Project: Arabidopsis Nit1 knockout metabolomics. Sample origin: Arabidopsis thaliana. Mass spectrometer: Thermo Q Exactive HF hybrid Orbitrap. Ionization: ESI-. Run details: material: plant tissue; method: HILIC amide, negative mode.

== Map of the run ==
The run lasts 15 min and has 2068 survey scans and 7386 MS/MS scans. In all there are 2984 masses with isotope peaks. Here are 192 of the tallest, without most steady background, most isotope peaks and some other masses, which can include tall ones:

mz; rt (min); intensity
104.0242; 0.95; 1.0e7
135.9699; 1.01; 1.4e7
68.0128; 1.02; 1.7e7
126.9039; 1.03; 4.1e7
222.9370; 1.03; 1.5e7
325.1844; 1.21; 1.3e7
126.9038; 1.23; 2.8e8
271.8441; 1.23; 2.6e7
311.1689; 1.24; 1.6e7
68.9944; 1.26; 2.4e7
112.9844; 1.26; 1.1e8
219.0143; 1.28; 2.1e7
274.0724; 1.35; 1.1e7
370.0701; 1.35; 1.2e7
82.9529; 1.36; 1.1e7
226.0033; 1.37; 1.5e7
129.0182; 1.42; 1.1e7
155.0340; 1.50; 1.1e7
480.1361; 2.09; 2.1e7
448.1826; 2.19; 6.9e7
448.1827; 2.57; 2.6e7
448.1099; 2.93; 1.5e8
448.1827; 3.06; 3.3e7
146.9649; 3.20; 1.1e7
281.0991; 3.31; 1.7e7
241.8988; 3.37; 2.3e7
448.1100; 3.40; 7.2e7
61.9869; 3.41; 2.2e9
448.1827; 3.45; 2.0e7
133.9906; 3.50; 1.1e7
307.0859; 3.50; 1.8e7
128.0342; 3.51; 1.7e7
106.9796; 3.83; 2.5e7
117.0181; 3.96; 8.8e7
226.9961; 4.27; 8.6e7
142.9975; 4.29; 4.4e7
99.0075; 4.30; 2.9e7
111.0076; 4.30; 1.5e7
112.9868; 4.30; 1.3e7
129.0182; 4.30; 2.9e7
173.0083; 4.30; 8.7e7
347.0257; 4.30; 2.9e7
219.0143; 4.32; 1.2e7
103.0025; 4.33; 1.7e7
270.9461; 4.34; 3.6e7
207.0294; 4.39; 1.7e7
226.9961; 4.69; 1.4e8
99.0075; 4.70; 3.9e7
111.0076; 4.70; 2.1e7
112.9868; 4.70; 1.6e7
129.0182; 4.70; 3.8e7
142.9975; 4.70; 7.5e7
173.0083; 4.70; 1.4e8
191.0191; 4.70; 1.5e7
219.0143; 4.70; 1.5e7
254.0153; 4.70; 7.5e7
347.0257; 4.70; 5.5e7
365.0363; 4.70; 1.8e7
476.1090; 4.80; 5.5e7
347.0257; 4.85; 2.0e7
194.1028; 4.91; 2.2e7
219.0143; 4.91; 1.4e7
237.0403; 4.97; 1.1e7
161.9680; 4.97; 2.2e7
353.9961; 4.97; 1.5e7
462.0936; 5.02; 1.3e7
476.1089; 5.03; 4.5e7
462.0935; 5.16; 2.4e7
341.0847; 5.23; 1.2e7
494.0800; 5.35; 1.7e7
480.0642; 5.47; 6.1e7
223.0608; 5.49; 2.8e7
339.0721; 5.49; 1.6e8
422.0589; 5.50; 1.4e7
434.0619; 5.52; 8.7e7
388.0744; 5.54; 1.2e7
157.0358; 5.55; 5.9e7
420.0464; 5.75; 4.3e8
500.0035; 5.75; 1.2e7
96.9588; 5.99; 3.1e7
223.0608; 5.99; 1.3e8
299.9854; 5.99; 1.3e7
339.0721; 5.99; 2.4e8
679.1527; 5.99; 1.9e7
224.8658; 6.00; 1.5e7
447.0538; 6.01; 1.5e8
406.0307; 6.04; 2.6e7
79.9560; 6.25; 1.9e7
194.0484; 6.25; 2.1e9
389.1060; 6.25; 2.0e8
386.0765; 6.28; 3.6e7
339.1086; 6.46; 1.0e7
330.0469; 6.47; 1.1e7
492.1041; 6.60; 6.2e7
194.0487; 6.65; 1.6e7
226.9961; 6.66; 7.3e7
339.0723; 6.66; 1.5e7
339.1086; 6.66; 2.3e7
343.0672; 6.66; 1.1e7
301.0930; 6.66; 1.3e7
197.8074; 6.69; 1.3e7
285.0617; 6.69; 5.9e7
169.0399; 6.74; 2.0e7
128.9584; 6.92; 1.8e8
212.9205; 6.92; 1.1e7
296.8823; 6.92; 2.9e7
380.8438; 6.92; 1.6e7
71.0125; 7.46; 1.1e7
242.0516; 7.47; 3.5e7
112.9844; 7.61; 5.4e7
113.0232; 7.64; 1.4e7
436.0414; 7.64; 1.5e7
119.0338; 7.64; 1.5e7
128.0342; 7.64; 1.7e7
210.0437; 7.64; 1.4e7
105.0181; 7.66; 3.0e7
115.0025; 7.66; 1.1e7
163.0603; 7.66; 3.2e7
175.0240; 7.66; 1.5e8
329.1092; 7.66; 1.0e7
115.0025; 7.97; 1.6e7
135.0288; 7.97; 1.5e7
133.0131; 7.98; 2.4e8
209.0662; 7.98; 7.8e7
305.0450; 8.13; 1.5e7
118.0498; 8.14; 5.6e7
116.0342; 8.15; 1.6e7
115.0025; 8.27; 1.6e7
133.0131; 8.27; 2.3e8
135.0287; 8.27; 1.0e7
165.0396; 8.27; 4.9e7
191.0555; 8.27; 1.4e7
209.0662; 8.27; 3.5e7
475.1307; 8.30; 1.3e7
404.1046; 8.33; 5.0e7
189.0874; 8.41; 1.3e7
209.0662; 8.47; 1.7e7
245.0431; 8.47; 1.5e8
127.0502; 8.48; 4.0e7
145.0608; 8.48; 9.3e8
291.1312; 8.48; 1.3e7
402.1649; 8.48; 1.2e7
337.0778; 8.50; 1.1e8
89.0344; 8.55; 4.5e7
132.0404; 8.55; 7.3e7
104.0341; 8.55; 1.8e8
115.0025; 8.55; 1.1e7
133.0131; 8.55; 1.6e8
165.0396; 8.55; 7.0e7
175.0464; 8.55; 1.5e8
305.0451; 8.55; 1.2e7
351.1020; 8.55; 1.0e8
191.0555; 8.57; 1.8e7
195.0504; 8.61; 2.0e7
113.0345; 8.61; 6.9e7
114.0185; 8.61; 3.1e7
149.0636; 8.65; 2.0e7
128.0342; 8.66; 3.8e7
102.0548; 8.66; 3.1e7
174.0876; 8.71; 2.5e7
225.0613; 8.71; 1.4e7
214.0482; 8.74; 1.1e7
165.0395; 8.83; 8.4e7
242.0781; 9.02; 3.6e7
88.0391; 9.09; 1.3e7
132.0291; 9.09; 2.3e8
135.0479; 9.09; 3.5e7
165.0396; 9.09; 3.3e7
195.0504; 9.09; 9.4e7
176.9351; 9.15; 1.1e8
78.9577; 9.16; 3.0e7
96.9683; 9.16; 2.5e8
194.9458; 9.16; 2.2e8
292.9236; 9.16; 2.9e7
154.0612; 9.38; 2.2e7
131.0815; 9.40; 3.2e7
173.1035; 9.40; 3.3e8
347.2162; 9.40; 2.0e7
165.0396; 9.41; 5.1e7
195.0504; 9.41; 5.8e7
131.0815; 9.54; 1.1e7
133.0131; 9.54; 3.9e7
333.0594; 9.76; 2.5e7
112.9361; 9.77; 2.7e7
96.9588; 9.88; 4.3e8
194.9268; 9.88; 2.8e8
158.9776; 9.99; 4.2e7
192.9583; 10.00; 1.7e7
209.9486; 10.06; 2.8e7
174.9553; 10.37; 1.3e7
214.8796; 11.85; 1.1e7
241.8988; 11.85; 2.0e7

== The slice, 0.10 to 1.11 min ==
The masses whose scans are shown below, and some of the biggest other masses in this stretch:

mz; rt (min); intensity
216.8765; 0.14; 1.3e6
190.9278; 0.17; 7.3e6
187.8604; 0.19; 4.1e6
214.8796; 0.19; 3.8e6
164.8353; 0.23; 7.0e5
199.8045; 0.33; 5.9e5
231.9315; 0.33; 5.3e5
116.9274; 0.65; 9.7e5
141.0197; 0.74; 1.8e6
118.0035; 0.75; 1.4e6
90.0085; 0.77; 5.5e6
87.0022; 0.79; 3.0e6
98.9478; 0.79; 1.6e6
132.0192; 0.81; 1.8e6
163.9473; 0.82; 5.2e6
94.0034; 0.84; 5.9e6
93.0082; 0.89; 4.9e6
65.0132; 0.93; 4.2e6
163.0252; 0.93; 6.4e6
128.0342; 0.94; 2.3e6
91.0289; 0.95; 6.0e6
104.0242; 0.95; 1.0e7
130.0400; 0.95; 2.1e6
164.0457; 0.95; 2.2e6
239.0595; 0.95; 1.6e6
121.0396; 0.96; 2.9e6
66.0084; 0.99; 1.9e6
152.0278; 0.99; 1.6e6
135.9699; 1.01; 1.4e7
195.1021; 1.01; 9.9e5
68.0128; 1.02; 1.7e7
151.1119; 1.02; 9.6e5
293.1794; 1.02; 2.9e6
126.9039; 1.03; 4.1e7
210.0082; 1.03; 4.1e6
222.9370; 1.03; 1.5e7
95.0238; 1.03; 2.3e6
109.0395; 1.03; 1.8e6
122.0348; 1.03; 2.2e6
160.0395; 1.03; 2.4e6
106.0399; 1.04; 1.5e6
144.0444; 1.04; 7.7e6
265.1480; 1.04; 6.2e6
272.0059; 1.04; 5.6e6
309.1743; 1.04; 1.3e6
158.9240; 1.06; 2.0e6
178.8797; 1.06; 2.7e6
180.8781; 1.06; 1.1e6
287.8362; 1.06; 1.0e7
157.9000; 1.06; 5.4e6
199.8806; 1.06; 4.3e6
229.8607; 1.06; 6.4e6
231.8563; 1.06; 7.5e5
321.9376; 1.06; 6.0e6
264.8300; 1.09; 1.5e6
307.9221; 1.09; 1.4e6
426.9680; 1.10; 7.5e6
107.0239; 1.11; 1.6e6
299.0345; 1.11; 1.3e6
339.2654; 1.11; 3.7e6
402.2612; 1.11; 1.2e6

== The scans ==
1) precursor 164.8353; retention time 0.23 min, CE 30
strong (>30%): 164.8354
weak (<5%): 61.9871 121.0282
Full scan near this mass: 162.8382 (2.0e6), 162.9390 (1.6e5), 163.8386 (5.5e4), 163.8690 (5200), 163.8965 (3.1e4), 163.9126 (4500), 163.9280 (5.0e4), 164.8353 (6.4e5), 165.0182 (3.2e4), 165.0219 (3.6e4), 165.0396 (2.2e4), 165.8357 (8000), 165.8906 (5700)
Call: Reads as inorganic or metal-containing ion. A better scan would help confirm this.

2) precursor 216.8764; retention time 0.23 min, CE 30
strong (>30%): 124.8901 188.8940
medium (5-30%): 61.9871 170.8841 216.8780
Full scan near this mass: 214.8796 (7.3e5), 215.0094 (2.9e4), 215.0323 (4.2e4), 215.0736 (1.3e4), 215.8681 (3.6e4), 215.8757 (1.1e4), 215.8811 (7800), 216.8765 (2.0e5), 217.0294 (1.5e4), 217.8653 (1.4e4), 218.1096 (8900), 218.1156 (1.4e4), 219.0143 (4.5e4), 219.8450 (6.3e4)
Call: Reads as inorganic or metal-containing ion.

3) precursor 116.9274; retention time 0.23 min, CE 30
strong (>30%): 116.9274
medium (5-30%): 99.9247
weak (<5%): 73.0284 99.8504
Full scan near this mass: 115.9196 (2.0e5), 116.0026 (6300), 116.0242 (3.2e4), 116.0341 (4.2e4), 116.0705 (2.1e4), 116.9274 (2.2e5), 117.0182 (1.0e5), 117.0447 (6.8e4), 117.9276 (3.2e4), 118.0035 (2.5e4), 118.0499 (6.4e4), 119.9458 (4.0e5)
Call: Reads as inorganic or metal-containing ion.

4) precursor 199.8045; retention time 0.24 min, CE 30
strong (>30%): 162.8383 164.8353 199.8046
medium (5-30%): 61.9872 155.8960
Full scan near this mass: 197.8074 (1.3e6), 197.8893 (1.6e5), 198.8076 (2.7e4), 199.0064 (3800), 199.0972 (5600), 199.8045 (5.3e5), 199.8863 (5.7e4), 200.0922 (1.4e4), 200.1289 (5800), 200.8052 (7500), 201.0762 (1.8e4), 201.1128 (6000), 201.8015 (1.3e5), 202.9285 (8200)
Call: Reads as inorganic or metal-containing ion. A better scan would help confirm this.

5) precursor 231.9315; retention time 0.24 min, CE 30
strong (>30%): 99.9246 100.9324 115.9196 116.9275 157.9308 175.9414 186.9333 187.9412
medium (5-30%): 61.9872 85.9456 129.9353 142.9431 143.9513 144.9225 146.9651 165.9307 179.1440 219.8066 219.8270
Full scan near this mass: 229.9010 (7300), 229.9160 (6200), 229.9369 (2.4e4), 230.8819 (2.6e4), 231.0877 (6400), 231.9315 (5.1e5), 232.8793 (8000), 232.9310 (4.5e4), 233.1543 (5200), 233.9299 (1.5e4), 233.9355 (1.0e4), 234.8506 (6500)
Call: Reads as inorganic or metal-containing ion.

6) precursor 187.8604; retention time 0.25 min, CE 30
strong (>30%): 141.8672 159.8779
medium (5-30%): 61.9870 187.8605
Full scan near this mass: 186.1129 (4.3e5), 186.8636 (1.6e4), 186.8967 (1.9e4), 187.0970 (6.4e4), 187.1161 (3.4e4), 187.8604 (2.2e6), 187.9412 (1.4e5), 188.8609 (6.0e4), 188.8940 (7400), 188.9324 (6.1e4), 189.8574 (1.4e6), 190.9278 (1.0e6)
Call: Reads as inorganic or metal-containing ion.

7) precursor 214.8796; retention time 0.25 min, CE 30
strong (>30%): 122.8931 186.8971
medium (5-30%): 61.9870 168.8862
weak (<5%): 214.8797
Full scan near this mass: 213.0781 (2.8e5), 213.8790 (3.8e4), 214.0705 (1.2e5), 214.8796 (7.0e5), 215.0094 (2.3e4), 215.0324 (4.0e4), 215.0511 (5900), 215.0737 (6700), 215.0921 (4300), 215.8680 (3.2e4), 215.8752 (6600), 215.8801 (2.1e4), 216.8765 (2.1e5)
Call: Reads as inorganic or metal-containing ion.

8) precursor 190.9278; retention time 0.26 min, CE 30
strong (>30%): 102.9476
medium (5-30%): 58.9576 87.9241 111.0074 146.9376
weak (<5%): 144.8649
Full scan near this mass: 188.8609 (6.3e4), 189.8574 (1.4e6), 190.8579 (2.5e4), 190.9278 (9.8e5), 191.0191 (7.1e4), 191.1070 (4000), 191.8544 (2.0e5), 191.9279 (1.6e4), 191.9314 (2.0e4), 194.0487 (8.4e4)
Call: Reads as inorganic or metal-containing ion.

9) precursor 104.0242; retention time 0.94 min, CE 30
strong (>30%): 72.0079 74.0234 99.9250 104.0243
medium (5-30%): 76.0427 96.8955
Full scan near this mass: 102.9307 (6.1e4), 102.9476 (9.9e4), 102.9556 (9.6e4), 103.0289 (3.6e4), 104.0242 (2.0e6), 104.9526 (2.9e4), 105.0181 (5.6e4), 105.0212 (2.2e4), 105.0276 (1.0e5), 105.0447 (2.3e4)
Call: Unassigned.

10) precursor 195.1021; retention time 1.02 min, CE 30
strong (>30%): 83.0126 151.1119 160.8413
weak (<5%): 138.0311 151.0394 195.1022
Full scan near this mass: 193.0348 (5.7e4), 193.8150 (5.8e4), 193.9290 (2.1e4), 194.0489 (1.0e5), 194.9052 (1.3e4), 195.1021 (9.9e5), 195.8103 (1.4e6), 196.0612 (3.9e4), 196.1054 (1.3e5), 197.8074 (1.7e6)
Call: Tentative composition C11H15O3-. Much of the strong signal is not assigned to this ion.

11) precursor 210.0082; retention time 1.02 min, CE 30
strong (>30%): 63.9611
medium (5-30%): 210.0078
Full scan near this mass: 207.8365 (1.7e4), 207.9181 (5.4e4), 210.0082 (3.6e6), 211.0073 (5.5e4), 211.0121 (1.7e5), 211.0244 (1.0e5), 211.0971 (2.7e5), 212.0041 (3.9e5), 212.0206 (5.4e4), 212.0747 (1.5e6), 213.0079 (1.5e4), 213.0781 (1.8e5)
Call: Tentative composition C5H8NO6S-. A better scan would help confirm this.

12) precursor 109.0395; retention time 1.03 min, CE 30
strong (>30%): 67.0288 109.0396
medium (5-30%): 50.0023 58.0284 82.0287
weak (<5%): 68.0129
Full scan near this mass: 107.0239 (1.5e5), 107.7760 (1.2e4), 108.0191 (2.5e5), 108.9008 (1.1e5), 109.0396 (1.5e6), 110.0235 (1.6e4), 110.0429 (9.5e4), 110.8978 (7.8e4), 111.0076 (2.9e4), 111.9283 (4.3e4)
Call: Losses from the precursor: HCN to 82.0287, C2H2O to 67.0288. By mass alone: 82.0287 C4H4NO-, 67.0288 C3H3N2-.

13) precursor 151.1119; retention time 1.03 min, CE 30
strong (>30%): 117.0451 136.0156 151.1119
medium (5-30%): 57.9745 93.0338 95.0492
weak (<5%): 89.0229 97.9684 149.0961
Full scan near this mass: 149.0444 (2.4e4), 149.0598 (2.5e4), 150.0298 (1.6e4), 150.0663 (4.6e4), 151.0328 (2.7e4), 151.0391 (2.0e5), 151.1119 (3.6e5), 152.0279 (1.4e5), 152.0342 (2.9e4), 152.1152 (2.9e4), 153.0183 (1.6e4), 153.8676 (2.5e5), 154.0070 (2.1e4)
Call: Comes out with scan 10, which has this ion among its fragments, so it may be a piece broken off in the ion source. From this scan alone: Tentative composition C10H15O-.

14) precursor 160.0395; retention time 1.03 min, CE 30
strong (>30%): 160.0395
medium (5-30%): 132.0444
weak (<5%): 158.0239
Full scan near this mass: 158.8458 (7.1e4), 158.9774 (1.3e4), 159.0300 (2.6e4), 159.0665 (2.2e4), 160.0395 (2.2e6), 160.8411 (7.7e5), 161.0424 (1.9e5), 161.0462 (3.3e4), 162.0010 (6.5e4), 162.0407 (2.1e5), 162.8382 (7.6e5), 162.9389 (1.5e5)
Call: C9H6NO2-; most likely C9H7NO2 as [M-H]-. No structure assigned. A better scan would help confirm this.
Peak assignments: 132.0444 = C8H6NO-; 160.0395 = C9H6NO2- precursor

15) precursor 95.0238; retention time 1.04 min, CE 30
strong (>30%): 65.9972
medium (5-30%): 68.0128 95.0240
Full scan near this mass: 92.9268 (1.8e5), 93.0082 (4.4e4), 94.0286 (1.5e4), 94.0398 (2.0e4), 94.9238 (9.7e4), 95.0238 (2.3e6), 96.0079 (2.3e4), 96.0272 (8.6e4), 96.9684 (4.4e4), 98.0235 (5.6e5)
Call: C4H3N2O-; most likely C4H4N2O as [M-H]-. No structure assigned.
Peak assignments: 65.9972 = C3NO-; 68.0128 = C3H2NO-; 95.0240 = C4H3N2O- precursor

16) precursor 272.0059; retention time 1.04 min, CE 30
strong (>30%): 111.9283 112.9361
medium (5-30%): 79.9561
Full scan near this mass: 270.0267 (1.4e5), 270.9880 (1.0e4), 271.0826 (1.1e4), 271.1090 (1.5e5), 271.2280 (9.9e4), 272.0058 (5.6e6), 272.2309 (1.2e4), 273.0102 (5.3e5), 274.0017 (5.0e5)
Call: Tentative composition C10H10NO4S2-.
Peak assignments: 112.9361 = HO3S2-

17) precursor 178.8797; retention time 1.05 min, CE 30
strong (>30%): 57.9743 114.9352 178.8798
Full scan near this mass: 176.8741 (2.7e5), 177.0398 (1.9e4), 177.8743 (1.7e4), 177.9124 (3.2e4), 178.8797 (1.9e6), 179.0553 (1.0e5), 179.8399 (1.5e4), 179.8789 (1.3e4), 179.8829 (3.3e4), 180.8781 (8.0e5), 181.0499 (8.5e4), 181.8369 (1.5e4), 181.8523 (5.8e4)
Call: Reads as inorganic or metal-containing ion. A better scan would help confirm this.

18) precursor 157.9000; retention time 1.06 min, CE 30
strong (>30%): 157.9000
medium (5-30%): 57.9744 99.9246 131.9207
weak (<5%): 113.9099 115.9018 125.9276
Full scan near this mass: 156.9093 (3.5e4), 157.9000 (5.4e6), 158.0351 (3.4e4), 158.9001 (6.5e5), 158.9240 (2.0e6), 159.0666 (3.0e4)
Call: Reads as inorganic or metal-containing ion.

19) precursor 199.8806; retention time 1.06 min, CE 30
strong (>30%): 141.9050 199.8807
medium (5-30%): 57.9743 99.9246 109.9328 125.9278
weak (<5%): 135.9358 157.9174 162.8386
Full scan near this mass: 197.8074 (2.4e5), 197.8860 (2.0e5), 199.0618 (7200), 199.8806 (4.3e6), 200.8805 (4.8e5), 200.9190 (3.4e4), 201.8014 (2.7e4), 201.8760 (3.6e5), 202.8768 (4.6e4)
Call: Reads as inorganic or metal-containing ion.

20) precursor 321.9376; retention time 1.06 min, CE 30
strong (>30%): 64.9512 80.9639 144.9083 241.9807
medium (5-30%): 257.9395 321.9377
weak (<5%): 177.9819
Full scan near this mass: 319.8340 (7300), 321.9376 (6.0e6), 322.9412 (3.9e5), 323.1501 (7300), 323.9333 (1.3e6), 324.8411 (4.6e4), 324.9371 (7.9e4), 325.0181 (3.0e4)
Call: Reads as inorganic or metal-containing ion.

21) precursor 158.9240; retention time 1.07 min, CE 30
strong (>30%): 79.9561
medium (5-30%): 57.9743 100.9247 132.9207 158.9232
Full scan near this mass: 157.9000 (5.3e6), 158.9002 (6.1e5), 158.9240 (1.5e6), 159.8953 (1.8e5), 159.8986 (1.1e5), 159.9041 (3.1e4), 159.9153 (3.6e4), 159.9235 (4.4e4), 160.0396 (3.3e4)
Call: Reads as inorganic or metal-containing ion.

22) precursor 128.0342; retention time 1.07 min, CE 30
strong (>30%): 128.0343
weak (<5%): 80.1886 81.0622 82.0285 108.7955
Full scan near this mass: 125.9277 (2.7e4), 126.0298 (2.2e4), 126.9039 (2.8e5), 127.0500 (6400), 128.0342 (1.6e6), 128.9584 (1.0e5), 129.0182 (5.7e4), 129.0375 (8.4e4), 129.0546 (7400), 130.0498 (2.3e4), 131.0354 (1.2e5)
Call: Tentative composition C5H6NO3-. A better scan would help confirm this.

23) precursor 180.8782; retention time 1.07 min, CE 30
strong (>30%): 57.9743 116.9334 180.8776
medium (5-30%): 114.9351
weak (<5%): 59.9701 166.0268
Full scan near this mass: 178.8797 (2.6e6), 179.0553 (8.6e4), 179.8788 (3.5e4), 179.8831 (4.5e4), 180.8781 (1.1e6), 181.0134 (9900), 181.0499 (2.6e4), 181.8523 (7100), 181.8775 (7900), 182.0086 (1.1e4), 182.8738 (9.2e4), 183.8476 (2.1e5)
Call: Reads as inorganic or metal-containing ion.

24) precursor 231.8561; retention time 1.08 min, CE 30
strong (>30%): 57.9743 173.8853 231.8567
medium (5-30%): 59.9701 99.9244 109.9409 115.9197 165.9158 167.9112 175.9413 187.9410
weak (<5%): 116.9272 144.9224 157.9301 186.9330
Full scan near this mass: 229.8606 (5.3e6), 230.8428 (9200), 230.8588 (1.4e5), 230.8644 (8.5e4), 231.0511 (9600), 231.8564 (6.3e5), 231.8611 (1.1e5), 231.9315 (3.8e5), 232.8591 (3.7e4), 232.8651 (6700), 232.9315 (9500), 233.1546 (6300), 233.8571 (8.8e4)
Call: Reads as inorganic or metal-containing ion.

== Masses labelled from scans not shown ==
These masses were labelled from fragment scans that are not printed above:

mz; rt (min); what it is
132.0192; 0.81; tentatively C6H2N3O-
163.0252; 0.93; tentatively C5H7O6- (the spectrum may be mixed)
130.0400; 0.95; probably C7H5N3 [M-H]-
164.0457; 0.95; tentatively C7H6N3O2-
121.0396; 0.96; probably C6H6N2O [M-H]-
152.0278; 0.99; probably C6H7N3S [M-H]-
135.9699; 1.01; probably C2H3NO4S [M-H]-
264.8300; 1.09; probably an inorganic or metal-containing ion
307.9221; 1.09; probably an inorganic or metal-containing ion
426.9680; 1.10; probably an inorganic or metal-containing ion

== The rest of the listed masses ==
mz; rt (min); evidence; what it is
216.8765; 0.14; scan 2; probably an inorganic or metal-containing ion
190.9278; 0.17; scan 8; probably an inorganic or metal-containing ion
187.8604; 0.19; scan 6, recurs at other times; probably an inorganic or metal-containing ion (perhaps background, or a peak's tail)
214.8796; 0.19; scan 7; probably an inorganic or metal-containing ion
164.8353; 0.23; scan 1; probably an inorganic or metal-containing ion
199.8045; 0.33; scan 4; probably an inorganic or metal-containing ion
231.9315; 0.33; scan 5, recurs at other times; probably an inorganic or metal-containing ion (perhaps background, or a peak's tail)
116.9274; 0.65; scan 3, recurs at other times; probably an inorganic or metal-containing ion (perhaps background, or a peak's tail)
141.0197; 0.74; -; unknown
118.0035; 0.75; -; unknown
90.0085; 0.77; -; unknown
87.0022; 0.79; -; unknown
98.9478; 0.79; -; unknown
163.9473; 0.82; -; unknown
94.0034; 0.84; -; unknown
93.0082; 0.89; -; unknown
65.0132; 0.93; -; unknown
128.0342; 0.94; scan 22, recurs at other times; tentatively C5H6NO3- (perhaps background, or a peak's tail)
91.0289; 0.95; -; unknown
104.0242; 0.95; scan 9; unknown
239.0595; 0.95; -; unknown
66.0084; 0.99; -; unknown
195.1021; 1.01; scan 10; tentatively C11H15O3- (the spectrum may be mixed)
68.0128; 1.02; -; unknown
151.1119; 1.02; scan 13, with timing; C10H15O-, probably an in-source fragment of the molecule that gives 195.1021 (tentatively C11H15O3-)
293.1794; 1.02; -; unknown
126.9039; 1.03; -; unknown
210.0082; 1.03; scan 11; tentatively C5H8NO6S-
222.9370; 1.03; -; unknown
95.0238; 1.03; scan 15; probably C4H4N2O [M-H]-
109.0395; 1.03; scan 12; unknown
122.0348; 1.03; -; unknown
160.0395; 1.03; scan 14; probably C9H7NO2 [M-H]-
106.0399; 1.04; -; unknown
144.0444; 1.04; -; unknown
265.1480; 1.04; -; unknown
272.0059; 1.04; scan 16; tentatively C10H10NO4S2-
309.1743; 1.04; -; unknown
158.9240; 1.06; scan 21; probably an inorganic or metal-containing ion
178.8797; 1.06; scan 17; probably an inorganic or metal-containing ion
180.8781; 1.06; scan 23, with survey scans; probably an isotope peak of 178.8797
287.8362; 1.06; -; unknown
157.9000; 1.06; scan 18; probably an inorganic or metal-containing ion
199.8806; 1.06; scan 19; probably an inorganic or metal-containing ion
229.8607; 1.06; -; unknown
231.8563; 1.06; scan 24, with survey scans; probably an isotope peak of 229.8607
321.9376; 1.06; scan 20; probably an inorganic or metal-containing ion
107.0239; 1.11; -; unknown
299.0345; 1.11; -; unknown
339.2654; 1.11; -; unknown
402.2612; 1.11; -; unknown